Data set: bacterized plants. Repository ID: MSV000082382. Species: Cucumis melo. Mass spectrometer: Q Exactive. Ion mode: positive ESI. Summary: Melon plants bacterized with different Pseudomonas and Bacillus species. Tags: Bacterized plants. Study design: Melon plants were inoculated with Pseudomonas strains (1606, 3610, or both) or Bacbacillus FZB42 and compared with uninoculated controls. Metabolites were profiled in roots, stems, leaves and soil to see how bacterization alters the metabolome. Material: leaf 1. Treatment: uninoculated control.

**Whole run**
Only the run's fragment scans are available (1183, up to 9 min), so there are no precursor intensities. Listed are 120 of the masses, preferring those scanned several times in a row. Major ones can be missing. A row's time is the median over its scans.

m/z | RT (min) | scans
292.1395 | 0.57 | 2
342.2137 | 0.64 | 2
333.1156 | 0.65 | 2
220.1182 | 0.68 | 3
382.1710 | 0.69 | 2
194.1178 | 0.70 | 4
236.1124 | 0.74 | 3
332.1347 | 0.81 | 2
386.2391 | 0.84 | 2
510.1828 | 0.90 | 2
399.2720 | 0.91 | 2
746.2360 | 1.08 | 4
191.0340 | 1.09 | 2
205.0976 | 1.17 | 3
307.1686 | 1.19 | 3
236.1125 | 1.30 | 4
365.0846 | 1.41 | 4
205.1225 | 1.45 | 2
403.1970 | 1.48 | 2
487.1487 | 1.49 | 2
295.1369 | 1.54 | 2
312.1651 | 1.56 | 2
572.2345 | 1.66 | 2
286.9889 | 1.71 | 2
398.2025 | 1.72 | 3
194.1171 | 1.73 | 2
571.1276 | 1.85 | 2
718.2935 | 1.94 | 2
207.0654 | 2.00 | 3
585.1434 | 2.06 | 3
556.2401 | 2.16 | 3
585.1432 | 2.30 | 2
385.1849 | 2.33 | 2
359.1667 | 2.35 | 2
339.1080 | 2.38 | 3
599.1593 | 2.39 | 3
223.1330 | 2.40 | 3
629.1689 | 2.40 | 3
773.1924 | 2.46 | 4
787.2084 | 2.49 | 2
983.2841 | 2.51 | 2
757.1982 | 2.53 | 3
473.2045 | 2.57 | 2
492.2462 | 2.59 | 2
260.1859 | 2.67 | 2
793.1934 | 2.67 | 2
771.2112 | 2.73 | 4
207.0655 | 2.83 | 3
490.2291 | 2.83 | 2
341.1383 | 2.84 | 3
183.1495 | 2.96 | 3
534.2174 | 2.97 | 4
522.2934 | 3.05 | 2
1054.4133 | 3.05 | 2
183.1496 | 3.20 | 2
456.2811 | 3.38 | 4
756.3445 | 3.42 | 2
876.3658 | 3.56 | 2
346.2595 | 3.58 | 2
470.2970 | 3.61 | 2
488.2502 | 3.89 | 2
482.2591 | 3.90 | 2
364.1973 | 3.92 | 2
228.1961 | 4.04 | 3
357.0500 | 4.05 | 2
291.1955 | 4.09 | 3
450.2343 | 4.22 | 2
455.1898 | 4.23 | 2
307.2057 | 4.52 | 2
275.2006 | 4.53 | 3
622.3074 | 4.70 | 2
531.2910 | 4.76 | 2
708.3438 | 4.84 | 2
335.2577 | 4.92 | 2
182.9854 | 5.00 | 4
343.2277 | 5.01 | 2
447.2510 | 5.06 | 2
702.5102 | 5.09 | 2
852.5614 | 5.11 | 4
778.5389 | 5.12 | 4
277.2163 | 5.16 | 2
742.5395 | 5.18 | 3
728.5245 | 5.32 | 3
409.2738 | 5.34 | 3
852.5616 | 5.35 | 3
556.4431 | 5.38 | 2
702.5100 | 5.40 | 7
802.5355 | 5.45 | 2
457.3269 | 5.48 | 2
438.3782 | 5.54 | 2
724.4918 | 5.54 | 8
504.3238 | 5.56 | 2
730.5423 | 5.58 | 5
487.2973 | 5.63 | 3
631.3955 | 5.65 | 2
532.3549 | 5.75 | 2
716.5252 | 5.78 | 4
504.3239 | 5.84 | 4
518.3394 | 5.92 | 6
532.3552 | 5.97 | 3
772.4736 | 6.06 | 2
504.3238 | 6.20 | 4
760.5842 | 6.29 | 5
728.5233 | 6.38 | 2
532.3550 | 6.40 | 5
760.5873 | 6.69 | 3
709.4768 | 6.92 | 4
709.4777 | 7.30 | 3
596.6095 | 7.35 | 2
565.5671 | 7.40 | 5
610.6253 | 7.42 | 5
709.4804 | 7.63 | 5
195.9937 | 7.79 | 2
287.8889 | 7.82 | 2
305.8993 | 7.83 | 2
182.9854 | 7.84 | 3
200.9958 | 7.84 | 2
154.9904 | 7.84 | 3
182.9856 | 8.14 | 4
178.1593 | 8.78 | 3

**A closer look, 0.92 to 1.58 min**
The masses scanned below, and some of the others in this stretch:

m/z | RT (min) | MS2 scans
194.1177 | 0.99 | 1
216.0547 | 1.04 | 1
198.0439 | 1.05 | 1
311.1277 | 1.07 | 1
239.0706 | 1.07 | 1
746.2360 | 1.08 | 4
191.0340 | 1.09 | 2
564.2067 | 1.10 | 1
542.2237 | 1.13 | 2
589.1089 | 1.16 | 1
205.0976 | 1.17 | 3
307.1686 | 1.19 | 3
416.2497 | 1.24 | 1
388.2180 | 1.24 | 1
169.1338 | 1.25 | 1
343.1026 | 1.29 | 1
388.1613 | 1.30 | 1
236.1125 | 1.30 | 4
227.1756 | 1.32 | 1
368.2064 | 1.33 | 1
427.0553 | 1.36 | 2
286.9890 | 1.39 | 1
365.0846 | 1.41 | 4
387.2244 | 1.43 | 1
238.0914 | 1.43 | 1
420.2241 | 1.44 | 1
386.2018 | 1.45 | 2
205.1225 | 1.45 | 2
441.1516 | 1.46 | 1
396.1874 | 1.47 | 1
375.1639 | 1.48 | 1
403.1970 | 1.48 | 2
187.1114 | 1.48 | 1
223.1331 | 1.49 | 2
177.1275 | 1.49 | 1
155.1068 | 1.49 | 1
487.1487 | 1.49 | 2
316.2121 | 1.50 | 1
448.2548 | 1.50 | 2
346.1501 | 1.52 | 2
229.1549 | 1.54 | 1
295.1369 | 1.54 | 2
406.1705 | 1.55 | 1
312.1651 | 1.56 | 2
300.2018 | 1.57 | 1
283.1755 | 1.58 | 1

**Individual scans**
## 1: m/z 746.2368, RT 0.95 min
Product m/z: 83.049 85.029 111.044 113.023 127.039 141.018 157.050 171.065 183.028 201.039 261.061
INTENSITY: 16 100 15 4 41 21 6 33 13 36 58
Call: Ion C28H44NO22+, likely [M+NH4]+ of C28H40O22; structure open.
Peaks:
- 83.049: C5H7O+
- 85.029: C4H5O2+
- 111.044: C6H7O2+
- 113.023: C5H5O3+
- 127.039: C6H7O3+
- 141.018: C6H5O4+
- 157.050: C7H9O4+
- 171.065: C8H11O4+
- 183.028: C8H7O5+
- 201.039: C8H9O6+
- 261.061: C10H13O8+

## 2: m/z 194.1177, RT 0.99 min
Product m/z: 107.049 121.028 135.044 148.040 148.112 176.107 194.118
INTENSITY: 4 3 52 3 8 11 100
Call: Ion C11H16NO2+, likely [M+H]+ of C11H15NO2; structure open.
Peaks:
- 107.049: C7H7O+ (C4H9NO lost)
- 121.028: C7H5O2+ (C4H11N lost)
- 135.044: C8H7O2+ (C3H9N lost)
- 148.112: C10H14N+ (CH2O2 lost)
- 176.107: C11H14NO+ (H2O lost)
- 194.118: C11H16NO2+ (precursor)
Possible structures for C11H15NO2 [M+H]+ (probability):
- 2-phenyl-2-(propylamino)acetic acid, CCCNC(C(=O)O)c1ccccc1, p=14%
- 2-phenyl-2-(trimethylazaniumyl)acetate, C[N+](C)(C)C(C(=O)[O-])c1ccccc1, p=7%
- other, p=79%

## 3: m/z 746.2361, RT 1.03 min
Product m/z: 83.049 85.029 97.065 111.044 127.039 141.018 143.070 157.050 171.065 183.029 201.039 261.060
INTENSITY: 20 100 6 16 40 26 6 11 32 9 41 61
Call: Ion formula C28H44NO22+; adduct and structure open.
Peaks:
- 83.049: C5H7O+
- 85.029: C4H5O2+
- 97.065: C6H9O+
- 111.044: C6H7O2+
- 127.039: C6H7O3+
- 141.018: C6H5O4+
- 143.070: C7H11O3+
- 157.050: C7H9O4+
- 171.065: C8H11O4+
- 183.029: C8H7O5+
- 201.039: C8H9O6+
- 261.060: C10H13O8+

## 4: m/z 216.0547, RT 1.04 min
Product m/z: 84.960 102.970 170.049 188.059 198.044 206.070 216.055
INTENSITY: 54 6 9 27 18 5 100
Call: Reads as calcium adduct ion (CaC7H14NO4+).

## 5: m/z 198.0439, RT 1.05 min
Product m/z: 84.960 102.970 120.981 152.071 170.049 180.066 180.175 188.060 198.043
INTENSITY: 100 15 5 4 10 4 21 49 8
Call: Reads as calcium adduct ion (CaC7H12NO3+).

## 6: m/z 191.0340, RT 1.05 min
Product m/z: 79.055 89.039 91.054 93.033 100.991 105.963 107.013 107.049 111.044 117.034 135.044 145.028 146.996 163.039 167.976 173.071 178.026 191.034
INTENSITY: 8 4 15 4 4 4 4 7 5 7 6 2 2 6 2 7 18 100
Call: Ion formula C10H7O4+; adduct and structure open.
Peaks:
- 89.039: C7H5+ (C3H2O4 lost)
- 91.054: C7H7+ (C3O4 lost)
- 93.033: C6H5O+ (C4H2O3 lost)
- 107.049: C7H7O+ (C3O3 lost)
- 117.034: C8H5O+ (C2H2O3 lost)
- 135.044: C8H7O2+ (C2O2 lost)
- 145.028: C9H5O2+ (CH2O2 lost)
- 163.039: C9H7O3+ (CO lost)
- 178.026: C9H6O4+•
- 191.034: C10H7O4+ (precursor)

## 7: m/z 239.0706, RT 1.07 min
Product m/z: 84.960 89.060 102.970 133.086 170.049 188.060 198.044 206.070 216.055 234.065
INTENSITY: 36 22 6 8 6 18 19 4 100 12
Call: Reads as calcium adduct ion (CaC9H15N2O3+).

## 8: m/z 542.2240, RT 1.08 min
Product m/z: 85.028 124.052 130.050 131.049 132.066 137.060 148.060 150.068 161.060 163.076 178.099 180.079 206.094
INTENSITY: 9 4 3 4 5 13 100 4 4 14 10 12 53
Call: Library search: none. Ranked ion formulas (unconfirmed): C25H36NO12+, score 0.81. If right, neutral C25H32O12, [M+NH4]+. Assuming C25H36NO12+: fragments: 163.076 C10H11O2+, 137.060 C8H9O2+, 85.028 C4H5O2+.

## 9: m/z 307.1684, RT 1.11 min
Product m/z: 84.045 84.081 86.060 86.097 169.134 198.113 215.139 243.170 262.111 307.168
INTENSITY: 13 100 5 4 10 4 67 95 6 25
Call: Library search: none. Ranked ion formulas (unconfirmed): C13H27N2O4S+, score 0.71. If right, neutral C13H26N2O4S, [M+H]+. Assuming C13H27N2O4S+: fragments: 262.111 C11H20NO4S+, 243.170 C12H23N2O3+, 215.139 C10H19N2O3+, 169.134 C9H17N2O+, 86.060 C4H8NO+, 84.081 C5H10N+, 84.045 C4H6NO+.

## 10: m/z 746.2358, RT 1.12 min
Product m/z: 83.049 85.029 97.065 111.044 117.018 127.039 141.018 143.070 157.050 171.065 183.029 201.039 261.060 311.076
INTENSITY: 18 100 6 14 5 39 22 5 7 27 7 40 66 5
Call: Ion formula C28H44NO22+; adduct and structure open.
Peaks:
- 83.049: C5H7O+
- 85.029: C4H5O2+
- 97.065: C6H9O+
- 111.044: C6H7O2+
- 117.018: C4H5O4+
- 127.039: C6H7O3+
- 141.018: C6H5O4+
- 143.070: C7H11O3+
- 157.050: C7H9O4+
- 171.065: C8H11O4+
- 183.029: C8H7O5+
- 201.039: C8H9O6+
- 261.060: C10H13O8+
- 311.076: C14H15O8+

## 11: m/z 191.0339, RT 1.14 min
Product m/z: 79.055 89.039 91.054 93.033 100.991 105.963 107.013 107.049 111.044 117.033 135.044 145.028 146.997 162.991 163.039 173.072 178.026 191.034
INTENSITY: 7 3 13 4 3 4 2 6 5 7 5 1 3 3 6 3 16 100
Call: Ion formula C10H7O4+; adduct and structure open.
Peaks:
- 89.039: C7H5+ (C3H2O4 lost)
- 91.054: C7H7+ (C3O4 lost)
- 93.033: C6H5O+ (C4H2O3 lost)
- 107.049: C7H7O+ (C3O3 lost)
- 117.033: C8H5O+ (C2H2O3 lost)
- 135.044: C8H7O2+ (C2O2 lost)
- 145.028: C9H5O2+ (CH2O2 lost)
- 163.039: C9H7O3+ (CO lost)
- 178.026: C9H6O4+•
- 191.034: C10H7O4+ (precursor)

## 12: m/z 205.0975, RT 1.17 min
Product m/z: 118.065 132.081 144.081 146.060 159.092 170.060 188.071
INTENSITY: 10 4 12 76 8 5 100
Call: Putatively Tryptophan (C11H12N2O2, [M+H]+): NC(Cc1c[nH]c2ccccc12)C(=O)O The isomer O=C(O)CNCc1c[nH]c2ccccc12 fits about as well.
Peaks:
- 118.065: C8H8N+ (C3H5NO2 lost)
- 132.081: C9H10N+ (C2H3NO2 lost)
- 144.081: C10H10N+ (CH3NO2 lost)
- 146.060: C9H8NO+ (C2H5NO lost)
- 159.092: C10H11N2+ (CH2O2 lost)
- 170.060: C11H8NO+ (H2O + NH3 lost)
- 188.071: C11H10NO2+ (NH3 lost)

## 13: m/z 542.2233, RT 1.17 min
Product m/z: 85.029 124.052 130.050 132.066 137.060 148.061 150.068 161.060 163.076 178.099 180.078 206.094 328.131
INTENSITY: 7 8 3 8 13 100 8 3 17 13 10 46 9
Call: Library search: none. Ranked ion formulas (unconfirmed): C25H36NO12+, score 0.76. If right, neutral C25H32O12, [M+NH4]+. Assuming C25H36NO12+: assigned ions: 163.076 C10H11O2+, 137.060 C8H9O2+, 85.029 C4H5O2+.

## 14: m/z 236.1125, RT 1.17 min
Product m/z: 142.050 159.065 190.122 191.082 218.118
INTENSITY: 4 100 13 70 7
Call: Ion formula probably C9H18NO6+. This scan alone may not settle the call.
Peaks:
- 159.065: C7H11O4+ (C2H7NO2 lost)
Possible structures for C9H14O6 [M+NH4]+ (probability):
- triacetin, CC(=O)OCC(COC(C)=O)OC(C)=O, p=39%
- other, p=61%

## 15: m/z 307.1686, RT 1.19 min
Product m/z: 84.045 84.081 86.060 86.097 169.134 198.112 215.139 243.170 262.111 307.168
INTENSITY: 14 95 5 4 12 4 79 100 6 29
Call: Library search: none. Ranked ion formulas (unconfirmed): C13H27N2O4S+, score 0.77. If right, neutral C13H26N2O4S, [M+H]+. Assuming C13H27N2O4S+: assigned ions: 262.111 C11H20NO4S+, 243.170 C12H23N2O3+, 215.139 C10H19N2O3+, 198.112 C10H16NO3+, 169.134 C9H17N2O+, 86.060 C4H8NO+, 84.081 C5H10N+, 84.045 C4H6NO+.

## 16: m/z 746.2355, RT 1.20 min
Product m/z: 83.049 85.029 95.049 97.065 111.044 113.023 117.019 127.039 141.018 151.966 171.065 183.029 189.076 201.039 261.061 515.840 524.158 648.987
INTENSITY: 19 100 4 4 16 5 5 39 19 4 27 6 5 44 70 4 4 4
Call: Ion C28H44NO22+, likely [M+NH4]+ of C28H40O22; structure open.
Peaks:
- 83.049: C5H7O+
- 85.029: C4H5O2+
- 95.049: C6H7O+
- 97.065: C6H9O+
- 111.044: C6H7O2+
- 113.023: C5H5O3+
- 117.019: C4H5O4+
- 127.039: C6H7O3+
- 141.018: C6H5O4+
- 171.065: C8H11O4+
- 183.029: C8H7O5+
- 189.076: C8H13O5+
- 201.039: C8H9O6+
- 261.061: C10H13O8+

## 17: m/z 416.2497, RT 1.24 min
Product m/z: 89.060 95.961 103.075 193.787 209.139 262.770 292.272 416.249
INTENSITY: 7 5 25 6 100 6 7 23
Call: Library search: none. Ranked ion formulas (unconfirmed): C17H38NO10+, score 0.29. By mass alone: 103.075 C5H11O2+, 89.060 C4H9O2+.

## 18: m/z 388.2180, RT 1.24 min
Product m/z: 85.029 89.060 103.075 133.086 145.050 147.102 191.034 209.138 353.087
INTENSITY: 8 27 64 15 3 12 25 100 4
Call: Ion C15H34NO10+, likely [M+NH4]+ of C15H30O10; structure open. Class: Organooxygen compounds.
Peaks:
- 85.029: C4H5O2+
- 89.060: C4H9O2+
- 103.075: C5H11O2+
- 133.086: C6H13O3+
- 147.102: C7H15O3+
- 191.034: C10H7O4+
- 209.138: C9H21O5+ (C6H13NO5 lost)
Possible structures for C15H30O10 [M+NH4]+ (probability):
- COCCOCCOCCOCCOC1OC(CO)C(O)C(O)C1O (in silico), p=22%
- other, p=78%

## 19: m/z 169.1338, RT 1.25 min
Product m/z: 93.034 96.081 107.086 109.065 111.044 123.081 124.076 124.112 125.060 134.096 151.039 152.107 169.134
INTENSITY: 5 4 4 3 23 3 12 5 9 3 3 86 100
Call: Ion C9H17N2O+, likely [M+H]+ of C9H16N2O; structure open.
Peaks:
- 96.081: C6H10N+ (C3H7NO lost)
- 107.086: C8H11+ (CH6N2O lost)
- 124.076: C7H10NO+ (C2H7N lost)
- 124.112: C8H14N+ (CH3NO lost)
- 152.107: C9H14NO+ (NH3 lost)
- 169.134: C9H17N2O+ (precursor)
Possible structures for C9H16N2O [M+H]+ (probability):
- 2,2,5,5-tetramethyl-2,5-dihydro-1H-pyrrole-3-carboxamide, CC1(C)C=C(C(N)=O)C(C)(C)N1, p=8%
- 2,8-diazaspiro[5.5]undecan-3-one, O=C1CCC2(CCCNC2)CN1, p=5%
- 8-amino-2-azaspiro[4.5]decan-3-one, NC1CCC2(CC1)CNC(=O)C2, p=5%
- other, p=82%

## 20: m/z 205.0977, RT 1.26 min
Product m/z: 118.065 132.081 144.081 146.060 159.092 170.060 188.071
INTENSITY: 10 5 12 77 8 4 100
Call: C11H12N2O2, seen as [M+H]+. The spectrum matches Tryptophan, NC(Cc1c[nH]c2ccccc12)C(=O)O (MSI level 2). Could also be O=C(O)CNCc1c[nH]c2ccccc12.
Peaks:
- 118.065: C8H8N+ (C3H5NO2 lost)
- 132.081: C9H10N+ (C2H3NO2 lost)
- 144.081: C10H10N+ (CH3NO2 lost)
- 146.060: C9H8NO+ (C2H5NO lost)
- 159.092: C10H11N2+ (CH2O2 lost)
- 170.060: C11H8NO+ (H2O + NH3 lost)
- 188.071: C11H10NO2+ (NH3 lost)

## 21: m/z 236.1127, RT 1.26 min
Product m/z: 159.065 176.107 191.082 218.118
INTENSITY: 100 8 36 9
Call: Ion formula C9H18NO6+; adduct and structure open. This scan alone may not settle the call.
Peaks:
- 159.065: C7H11O4+ (C2H7NO2 lost)
Possible structures for C9H14O6 [M+NH4]+ (probability):
- triacetin, CC(=O)OCC(COC(C)=O)OC(C)=O, p=39%
- other, p=61%

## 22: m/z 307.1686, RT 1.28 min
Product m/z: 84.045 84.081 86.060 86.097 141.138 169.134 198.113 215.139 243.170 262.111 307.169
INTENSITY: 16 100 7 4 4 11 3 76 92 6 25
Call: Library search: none. Ranked ion formulas (unconfirmed): C13H27N2O4S+, score 0.72. If right, neutral C13H26N2O4S, [M+H]+. Assuming C13H27N2O4S+: fragments: 262.111 C11H20NO4S+, 243.170 C12H23N2O3+, 215.139 C10H19N2O3+, 169.134 C9H17N2O+, 86.060 C4H8NO+, 84.081 C5H10N+, 84.045 C4H6NO+.

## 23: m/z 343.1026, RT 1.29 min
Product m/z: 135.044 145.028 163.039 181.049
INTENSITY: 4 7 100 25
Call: [M+H]+ of C15H18O9; a weak lead is Caffeic acid hexoside, O=C(C=Cc1ccc(O)c(O)c1)OC1OC(CO)C(O)C(O)C1O or something close to it.
Peaks:
- 135.044: C8H7O2+
- 145.028: C9H5O2+ (C6H14O7 lost)
- 163.039: C9H7O3+ (C6H12O6 lost)
- 181.049: C9H9O4+ (C6H10O5 lost)

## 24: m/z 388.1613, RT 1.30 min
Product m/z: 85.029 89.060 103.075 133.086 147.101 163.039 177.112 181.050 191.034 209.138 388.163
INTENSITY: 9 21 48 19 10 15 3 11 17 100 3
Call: Ion formula probably C17H26NO9+. Another ion of the same compound would help confirm this.
Peaks:
- 85.029: C4H5O2+
- 89.060: C4H9O2+
- 103.075: C5H11O2+
- 133.086: C6H13O3+
- 147.101: C7H15O3+
- 163.039: C9H7O3+
- 181.050: C9H9O4+
- 191.034: C10H7O4+
- 209.138: C9H21O5+ (C8H5NO4 lost)
- 388.163: C17H26NO9+ (precursor)

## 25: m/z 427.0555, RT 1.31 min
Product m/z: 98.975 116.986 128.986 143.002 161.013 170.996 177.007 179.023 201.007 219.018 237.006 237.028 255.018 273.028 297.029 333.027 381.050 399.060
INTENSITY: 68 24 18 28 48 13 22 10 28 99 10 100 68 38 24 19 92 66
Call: Reads as calcium adduct ion (CaC13H22NO10Cl+).

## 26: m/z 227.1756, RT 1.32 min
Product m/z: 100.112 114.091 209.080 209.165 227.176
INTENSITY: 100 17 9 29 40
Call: Ion formula C12H23N2O2+; adduct and structure open.
Peaks:
- 100.112: C6H14N+ (C6H9NO2 lost)
- 114.091: C6H12NO+ (C6H11NO lost)
- 209.165: C12H21N2O+ (H2O lost)
- 227.176: C12H23N2O2+ (precursor)

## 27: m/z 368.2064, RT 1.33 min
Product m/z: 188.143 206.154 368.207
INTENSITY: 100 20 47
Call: Ion C19H30NO6+, likely [M+H]+ of C19H29NO6; structure open.
Peaks:
- 188.143: C13H18N+ (C6H12O6 lost)
- 206.154: C13H20NO+ (C6H10O5 lost)
- 368.207: C19H30NO6+ (precursor)
Possible structures for C19H29NO6 [M+H]+ (probability):
- CC(C(OC1OC(CO)C(O)C(O)C1O)c1ccccc1)N1CCCC1 (in silico), p=12%
- other, p=88%

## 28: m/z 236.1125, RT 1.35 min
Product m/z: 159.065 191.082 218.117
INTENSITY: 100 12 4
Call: Best structure, with high confidence: triacetin, CC(=O)OCC(COC(C)=O)OC(C)=O (C9H14O6, [M+NH4]+).
Peaks:
- 159.065: C7H11O4+ (C2H7NO2 lost)
Possible structures for C9H14O6 [M+NH4]+ (probability):
- triacetin, CC(=O)OCC(COC(C)=O)OC(C)=O, p=90%
- other, p=10%

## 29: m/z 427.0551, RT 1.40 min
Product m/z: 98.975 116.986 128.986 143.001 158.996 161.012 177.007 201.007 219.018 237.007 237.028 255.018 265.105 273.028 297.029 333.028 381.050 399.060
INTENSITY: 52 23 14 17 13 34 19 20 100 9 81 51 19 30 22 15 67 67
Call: Likely metal adduct ion.

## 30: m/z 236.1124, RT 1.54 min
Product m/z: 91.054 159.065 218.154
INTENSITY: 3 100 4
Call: [M+NH4]+ of C9H14O6, probably triacetin, CC(=O)OCC(COC(C)=O)OC(C)=O.
Peaks:
- 159.065: C7H11O4+ (C2H7NO2 lost)
Possible structures for C9H14O6 [M+NH4]+ (probability):
- triacetin, CC(=O)OCC(COC(C)=O)OC(C)=O, p=85%
- 1,1-diacetyloxypropan-2-yl acetate, CC(=O)OC(C)C(OC(C)=O)OC(C)=O, p=4%
- other, p=11%

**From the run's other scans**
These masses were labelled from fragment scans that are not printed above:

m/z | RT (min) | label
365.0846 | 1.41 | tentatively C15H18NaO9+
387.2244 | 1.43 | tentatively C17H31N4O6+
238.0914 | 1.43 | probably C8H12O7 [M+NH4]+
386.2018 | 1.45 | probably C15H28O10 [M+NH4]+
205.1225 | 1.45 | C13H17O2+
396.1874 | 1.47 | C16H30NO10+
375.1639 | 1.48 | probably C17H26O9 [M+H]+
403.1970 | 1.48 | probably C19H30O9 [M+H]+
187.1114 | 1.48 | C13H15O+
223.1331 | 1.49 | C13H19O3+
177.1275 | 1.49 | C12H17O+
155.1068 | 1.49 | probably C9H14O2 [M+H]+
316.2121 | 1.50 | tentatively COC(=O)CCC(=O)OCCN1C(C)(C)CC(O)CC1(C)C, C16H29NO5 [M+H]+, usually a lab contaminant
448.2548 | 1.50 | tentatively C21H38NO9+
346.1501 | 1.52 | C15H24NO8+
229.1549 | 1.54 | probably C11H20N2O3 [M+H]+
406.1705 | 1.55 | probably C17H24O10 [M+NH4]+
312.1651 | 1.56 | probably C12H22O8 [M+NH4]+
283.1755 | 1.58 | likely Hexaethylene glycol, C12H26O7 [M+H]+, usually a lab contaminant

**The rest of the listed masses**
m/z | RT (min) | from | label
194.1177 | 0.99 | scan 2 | probably C11H15NO2 [M+H]+
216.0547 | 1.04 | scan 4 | probably a calcium adduct ion
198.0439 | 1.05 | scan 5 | probably a calcium adduct ion
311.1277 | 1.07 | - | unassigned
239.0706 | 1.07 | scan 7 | probably a calcium adduct ion
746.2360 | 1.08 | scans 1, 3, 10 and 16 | probably C28H40O22 [M+NH4]+
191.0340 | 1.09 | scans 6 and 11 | C10H7O4+
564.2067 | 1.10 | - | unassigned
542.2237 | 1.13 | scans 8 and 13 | unassigned
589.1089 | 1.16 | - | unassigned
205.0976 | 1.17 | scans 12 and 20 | putatively Tryptophan or an isomer, C11H12N2O2 [M+H]+
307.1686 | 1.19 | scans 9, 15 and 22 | unassigned
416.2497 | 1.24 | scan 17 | unassigned
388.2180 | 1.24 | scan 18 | probably C15H30O10 [M+NH4]+
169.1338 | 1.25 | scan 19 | probably C9H16N2O [M+H]+
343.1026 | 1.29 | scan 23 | tentatively Caffeic acid hexoside or an isomer, C15H18O9 [M+H]+
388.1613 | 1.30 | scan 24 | tentatively C17H26NO9+
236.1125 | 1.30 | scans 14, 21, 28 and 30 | triacetin, C9H14O6 [M+NH4]+
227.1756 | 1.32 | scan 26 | C12H23N2O2+
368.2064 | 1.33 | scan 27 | probably C19H29NO6 [M+H]+
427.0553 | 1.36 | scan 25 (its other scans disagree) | probably a calcium adduct ion
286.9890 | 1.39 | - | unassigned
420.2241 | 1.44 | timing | probably [M+NH4]+ of the molecule that gives 403.1970 (C19H30O9)
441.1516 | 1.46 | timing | probably [M+K]+ of the molecule that gives 403.1970 (C19H30O9)
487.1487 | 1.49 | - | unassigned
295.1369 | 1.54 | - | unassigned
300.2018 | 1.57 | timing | probably [M+NH4]+ of the molecule that gives 283.1755 (likely Hexaethylene glycol), usually a lab contaminant

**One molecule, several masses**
- At 1.48 min, 3 masses probably come from one molecule, C19H30O9: 403.1970 [M+H]+, 420.2241 [M+NH4]+ and 441.1516 [M+K]+.
- At 1.58 min, 2 masses probably come from one molecule, likely Hexaethylene glycol (C12H26O7), usually a lab contaminant: 283.1755 [M+H]+ and 300.2018 [M+NH4]+.